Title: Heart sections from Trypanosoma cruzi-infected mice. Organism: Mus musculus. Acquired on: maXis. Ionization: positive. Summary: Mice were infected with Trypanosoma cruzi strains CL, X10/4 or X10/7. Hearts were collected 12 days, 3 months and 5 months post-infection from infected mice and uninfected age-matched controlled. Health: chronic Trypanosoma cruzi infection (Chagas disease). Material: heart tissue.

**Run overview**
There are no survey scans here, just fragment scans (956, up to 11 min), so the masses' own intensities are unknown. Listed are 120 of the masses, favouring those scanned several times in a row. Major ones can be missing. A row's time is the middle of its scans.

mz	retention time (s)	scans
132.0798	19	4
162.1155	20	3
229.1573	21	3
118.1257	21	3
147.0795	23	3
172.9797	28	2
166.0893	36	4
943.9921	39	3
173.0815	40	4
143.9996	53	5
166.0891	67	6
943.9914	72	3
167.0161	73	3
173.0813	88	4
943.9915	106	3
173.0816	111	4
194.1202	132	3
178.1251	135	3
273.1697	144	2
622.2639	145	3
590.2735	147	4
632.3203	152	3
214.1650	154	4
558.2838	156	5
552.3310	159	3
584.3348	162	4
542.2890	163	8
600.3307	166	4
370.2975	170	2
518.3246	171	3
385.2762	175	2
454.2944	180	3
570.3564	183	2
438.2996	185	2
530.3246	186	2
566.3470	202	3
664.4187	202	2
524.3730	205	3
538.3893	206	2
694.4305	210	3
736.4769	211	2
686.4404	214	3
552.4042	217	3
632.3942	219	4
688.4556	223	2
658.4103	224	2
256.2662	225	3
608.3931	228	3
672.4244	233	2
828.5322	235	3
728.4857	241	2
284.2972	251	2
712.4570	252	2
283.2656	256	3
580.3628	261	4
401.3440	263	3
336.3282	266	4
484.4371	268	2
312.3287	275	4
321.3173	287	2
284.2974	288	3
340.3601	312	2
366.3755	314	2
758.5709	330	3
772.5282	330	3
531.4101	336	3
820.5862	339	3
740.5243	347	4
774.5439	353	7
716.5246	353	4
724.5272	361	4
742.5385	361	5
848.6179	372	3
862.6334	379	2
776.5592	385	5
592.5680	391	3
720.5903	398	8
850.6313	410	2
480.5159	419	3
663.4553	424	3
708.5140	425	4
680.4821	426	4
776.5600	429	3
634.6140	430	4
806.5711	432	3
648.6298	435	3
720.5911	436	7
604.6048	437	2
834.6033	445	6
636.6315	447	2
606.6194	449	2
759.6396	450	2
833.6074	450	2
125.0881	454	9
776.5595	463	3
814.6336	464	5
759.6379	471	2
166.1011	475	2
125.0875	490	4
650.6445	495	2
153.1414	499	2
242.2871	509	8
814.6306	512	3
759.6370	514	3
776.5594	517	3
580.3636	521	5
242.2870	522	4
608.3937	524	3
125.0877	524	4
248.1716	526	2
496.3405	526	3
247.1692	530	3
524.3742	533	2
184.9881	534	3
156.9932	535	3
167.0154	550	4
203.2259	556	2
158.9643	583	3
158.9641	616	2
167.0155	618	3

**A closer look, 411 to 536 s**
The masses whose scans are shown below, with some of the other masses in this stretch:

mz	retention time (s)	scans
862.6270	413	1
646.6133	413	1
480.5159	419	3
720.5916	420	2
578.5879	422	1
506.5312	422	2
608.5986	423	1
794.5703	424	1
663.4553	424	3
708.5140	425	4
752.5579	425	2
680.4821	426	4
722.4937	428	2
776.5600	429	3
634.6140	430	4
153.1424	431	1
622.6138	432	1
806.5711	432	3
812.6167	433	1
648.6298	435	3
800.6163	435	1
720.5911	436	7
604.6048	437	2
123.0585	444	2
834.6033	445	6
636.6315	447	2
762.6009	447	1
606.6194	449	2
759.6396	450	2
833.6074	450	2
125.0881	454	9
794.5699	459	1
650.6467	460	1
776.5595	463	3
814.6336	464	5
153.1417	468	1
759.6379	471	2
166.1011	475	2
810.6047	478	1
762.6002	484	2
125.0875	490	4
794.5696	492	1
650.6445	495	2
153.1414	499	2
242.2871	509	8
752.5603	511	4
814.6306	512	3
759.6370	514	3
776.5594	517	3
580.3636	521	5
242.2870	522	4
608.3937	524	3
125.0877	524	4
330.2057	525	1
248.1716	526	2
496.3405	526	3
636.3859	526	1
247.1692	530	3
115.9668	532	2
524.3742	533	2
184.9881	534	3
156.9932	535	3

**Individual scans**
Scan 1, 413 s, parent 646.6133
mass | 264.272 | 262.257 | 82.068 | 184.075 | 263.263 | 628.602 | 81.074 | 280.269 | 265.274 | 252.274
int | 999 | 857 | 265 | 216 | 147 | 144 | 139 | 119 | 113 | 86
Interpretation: Composition C42H80NO3+; not identified further. A better scan would help confirm this. Much of the strong signal is not assigned to this ion.

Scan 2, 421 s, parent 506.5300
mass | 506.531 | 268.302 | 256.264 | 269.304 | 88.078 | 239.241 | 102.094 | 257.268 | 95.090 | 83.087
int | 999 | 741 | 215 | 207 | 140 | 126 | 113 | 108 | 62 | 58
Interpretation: Ion formula probably C34H68NO+. A better scan would help confirm this.

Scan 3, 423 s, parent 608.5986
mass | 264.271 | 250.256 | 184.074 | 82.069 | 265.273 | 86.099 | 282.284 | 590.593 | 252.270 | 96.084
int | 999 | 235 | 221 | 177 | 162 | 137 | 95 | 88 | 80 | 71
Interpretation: Composition C39H78NO3+; not identified further. A better scan would help confirm this. Much of the strong signal is not assigned to this ion.

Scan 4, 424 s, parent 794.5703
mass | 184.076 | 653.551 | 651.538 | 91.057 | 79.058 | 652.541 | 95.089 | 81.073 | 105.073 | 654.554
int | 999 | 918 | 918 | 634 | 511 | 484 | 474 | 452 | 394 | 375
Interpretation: Composition C45H81NO8P+; not identified further. A better scan would help confirm this. Much of the strong signal is not assigned to this ion.

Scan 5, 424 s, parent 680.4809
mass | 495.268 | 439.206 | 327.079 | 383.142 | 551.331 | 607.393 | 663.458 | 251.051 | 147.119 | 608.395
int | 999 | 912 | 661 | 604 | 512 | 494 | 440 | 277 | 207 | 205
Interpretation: Ion formula probably C42H67NO4P+. Likely class: Organic phosphoric acids and derivatives.
Fragment ions: 663.458 = C42H64O4P+ loss of NH3 | 607.393 = C38H56O4P+ loss of C4H11N | 551.331 = C34H48O4P+ | 495.268 = C30H40O4P+ | 439.206 = C26H32O4P+ | 383.142 = C22H24O4P+

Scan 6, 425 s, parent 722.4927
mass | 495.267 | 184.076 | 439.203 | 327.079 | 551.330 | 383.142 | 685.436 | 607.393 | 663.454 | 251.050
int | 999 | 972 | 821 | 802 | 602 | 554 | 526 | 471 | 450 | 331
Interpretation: Ion formula probably C37H73NO10P+. A better scan would help confirm this.

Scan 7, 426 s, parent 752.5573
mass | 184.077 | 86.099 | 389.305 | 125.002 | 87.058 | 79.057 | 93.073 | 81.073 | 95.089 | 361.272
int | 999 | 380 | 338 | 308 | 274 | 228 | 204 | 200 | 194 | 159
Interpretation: Ion formula probably C43H79NO7P+.

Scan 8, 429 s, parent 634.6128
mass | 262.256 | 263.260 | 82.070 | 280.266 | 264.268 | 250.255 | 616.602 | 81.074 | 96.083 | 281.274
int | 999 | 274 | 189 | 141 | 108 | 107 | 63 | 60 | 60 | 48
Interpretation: Composition C41H80NO3+; not identified further. A better scan would help confirm this. Much of the strong signal is not assigned to this ion.

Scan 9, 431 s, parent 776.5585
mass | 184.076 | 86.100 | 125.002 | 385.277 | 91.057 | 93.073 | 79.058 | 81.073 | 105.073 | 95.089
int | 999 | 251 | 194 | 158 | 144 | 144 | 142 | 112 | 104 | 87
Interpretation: Composition C45H79NO7P+; not identified further. Likely class: Glycerophospholipids. A better scan would help confirm this.
Fragment ions: 385.277 = C28H35N+•

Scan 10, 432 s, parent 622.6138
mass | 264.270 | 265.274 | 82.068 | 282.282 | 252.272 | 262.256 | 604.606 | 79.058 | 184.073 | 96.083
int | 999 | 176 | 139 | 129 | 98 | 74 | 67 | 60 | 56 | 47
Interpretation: Likely formula C40H79NO3 ([M+H]+, ion C40H80NO3+). A better scan would help confirm this.
Fragment ions: 604.606 = C40H78NO2+ loss of H2O | 264.270 = C18H34N+

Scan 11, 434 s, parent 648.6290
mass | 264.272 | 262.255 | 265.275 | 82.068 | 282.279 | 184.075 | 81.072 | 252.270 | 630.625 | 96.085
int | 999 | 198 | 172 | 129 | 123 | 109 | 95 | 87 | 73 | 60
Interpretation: Composition C42H82NO3+; not identified further. A better scan would help confirm this. Much of the strong signal is not assigned to this ion.

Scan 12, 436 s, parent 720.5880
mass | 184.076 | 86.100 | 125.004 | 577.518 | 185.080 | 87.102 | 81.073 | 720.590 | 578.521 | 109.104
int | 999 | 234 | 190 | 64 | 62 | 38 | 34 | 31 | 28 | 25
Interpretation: Likely formula C40H82NO7P ([M+H]+, ion C40H83NO7P+). A better scan would help confirm this.
Fragment ions: 720.590 = C40H83NO7P+ precursor | 577.518 = C37H69O4+

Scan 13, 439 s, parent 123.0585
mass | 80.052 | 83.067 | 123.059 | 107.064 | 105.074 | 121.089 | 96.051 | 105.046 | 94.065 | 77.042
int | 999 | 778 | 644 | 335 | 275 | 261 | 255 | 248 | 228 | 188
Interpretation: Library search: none. No formula scored well. Losses from the precursor: HNCO to 80.052.

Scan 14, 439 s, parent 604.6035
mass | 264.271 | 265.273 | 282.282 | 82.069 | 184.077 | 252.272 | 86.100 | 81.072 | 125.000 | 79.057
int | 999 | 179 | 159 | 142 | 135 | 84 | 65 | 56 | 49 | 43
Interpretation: Appears at about the same time as scan 10, and together they fit one molecule, C40H79NO3, as [M+H]+ there and [M+H-H2O]+ here. The ion is then C40H78NO2+.

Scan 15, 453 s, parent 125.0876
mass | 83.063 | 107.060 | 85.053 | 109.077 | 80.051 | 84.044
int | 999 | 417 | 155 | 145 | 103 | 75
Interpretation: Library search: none. No formula scored well.

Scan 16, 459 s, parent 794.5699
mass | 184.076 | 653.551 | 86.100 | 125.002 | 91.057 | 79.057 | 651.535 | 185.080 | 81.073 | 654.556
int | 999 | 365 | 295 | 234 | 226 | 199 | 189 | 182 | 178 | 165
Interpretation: Composition C45H81NO8P+; not identified further. A better scan would help confirm this.
Fragment ions: 653.551 = C43H73O4+

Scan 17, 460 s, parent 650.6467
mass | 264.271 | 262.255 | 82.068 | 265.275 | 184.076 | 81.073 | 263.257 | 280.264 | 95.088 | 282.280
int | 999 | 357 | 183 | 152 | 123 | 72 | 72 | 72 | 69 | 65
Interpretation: Composition C42H84NO3+; not identified further. A better scan would help confirm this. Much of the strong signal is not assigned to this ion.

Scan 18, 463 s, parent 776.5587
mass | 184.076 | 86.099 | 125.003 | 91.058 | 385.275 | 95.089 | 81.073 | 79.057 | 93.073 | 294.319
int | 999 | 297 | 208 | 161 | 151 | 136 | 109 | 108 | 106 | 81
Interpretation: Composition C45H79NO7P+; not identified further. A better scan would help confirm this.
Fragment ions: 385.275 = C25H37O3+

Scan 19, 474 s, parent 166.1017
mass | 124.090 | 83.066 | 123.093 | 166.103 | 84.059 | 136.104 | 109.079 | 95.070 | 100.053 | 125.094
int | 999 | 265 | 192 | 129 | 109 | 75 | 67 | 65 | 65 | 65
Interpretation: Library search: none. No formula scored well.

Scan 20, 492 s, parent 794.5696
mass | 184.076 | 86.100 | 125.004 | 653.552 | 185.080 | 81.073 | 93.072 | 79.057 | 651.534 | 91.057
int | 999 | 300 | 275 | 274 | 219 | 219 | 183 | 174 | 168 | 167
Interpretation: Composition C45H81NO8P+; not identified further. A better scan would help confirm this.

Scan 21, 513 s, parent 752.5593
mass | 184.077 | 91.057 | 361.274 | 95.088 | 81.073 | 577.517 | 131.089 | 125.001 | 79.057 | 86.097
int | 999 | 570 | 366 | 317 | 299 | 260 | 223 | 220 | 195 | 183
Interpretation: Ion formula probably C43H79NO7P+.
Fragment ions: 577.517 = C37H69O4+ | 361.274 = C23H37O3+ | 86.097 = C5H12N+

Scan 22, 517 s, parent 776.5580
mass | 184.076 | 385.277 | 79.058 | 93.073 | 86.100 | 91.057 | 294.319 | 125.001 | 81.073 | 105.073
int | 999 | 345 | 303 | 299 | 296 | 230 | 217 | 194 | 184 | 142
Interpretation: Composition C45H79NO7P+; not identified further. A better scan would help confirm this. Much of the strong signal is not assigned to this ion.

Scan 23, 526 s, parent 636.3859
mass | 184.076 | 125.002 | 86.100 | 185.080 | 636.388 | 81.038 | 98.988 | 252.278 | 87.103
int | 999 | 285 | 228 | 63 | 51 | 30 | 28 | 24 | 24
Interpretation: Ion formula probably C31H59NO10P+.

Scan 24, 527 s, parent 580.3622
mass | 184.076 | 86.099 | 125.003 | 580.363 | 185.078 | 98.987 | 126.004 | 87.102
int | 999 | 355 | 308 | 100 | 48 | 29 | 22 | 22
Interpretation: Likely formula C28H54NO9P ([M+H]+, ion C28H55NO9P+).

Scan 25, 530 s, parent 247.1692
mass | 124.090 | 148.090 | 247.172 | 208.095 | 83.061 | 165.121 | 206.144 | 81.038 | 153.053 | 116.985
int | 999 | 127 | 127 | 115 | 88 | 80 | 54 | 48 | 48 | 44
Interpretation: Ion formula probably C16H23O2+. A better scan would help confirm this. Much of the strong signal is not assigned to this ion.

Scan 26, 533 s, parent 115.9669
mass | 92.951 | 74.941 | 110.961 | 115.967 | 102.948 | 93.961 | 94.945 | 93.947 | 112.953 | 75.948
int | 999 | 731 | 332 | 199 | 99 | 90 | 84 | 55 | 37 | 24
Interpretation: Reads as inorganic or metal-containing ion.

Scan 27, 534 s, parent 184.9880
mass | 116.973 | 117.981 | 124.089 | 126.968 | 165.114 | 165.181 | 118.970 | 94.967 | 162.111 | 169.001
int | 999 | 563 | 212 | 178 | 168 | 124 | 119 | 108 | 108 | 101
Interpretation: Reads as inorganic or metal-containing ion. A better scan would help confirm this.

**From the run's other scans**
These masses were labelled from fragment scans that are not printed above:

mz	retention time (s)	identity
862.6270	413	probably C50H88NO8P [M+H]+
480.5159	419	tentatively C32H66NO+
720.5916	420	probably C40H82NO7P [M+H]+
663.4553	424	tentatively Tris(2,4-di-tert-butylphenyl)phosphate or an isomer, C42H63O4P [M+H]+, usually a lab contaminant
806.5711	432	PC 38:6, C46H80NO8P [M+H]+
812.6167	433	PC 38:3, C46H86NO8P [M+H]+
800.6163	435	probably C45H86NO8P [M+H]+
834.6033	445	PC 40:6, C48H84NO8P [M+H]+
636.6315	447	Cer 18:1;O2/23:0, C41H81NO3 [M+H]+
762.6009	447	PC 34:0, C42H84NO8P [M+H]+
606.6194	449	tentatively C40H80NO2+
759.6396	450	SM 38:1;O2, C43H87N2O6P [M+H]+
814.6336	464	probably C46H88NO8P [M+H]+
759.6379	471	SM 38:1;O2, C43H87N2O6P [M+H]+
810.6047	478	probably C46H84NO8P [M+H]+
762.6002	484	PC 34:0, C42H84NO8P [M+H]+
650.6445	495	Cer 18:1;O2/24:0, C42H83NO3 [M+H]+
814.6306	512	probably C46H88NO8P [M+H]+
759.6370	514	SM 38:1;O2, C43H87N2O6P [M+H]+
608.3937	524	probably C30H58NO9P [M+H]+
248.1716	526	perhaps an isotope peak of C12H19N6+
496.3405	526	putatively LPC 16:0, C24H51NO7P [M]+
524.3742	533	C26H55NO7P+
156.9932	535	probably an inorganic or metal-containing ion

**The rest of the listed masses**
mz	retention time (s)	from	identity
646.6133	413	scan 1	probably C42H80NO3+ (the spectrum may be mixed)
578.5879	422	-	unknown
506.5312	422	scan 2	tentatively C34H68NO+
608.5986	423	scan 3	probably C39H78NO3+ (the spectrum may be mixed)
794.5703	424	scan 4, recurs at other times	probably C45H81NO8P+ (the spectrum may be mixed) (perhaps background, or a peak's tail)
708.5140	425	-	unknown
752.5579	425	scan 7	tentatively C43H79NO7P+
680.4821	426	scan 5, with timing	probably [M+NH4]+ of the molecule that gives 663.4553 (tentatively Tris(2,4-di-tert-butylphenyl)phosphate or an isomer), usually a lab contaminant
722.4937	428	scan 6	tentatively C37H73NO10P+
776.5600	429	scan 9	probably C45H79NO7P+
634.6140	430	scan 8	probably C41H80NO3+ (the spectrum may be mixed)
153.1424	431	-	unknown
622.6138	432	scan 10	probably C40H79NO3 [M+H]+
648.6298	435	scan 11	probably C42H82NO3+ (the spectrum may be mixed)
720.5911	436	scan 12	probably C40H82NO7P [M+H]+
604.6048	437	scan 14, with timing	probably [M+H-H2O]+ of the molecule that gives 622.6138 (C40H79NO3)
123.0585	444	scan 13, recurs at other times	unknown (perhaps background, or a peak's tail)
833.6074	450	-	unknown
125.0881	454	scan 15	unknown
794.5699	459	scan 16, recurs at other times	probably C45H81NO8P+ (perhaps background, or a peak's tail)
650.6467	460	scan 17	probably C42H84NO3+ (the spectrum may be mixed)
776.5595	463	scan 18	probably C45H79NO7P+
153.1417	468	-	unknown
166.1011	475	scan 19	unknown
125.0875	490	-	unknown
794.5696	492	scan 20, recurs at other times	probably C45H81NO8P+ (perhaps background, or a peak's tail)
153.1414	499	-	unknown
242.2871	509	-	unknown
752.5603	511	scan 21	tentatively C43H79NO7P+
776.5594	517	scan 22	probably C45H79NO7P+ (the spectrum may be mixed)
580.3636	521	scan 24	probably C28H54NO9P [M+H]+
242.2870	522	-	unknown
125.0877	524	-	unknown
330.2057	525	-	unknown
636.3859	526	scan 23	tentatively C31H59NO10P+
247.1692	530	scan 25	tentatively C16H23O2+ (the spectrum may be mixed)
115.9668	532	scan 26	probably an inorganic or metal-containing ion
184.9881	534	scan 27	probably an inorganic or metal-containing ion

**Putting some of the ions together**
- At 424 s, 2 masses probably come from one molecule, tentatively Tris(2,4-di-tert-butylphenyl)phosphate or an isomer (C42H63O4P), usually a lab contaminant: 663.4553 [M+H]+ and 680.4821 [M+NH4]+.
- At 432 s, 2 masses probably come from one molecule, C40H79NO3: 622.6138 [M+H]+ and 604.6048 [M+H-H2O]+.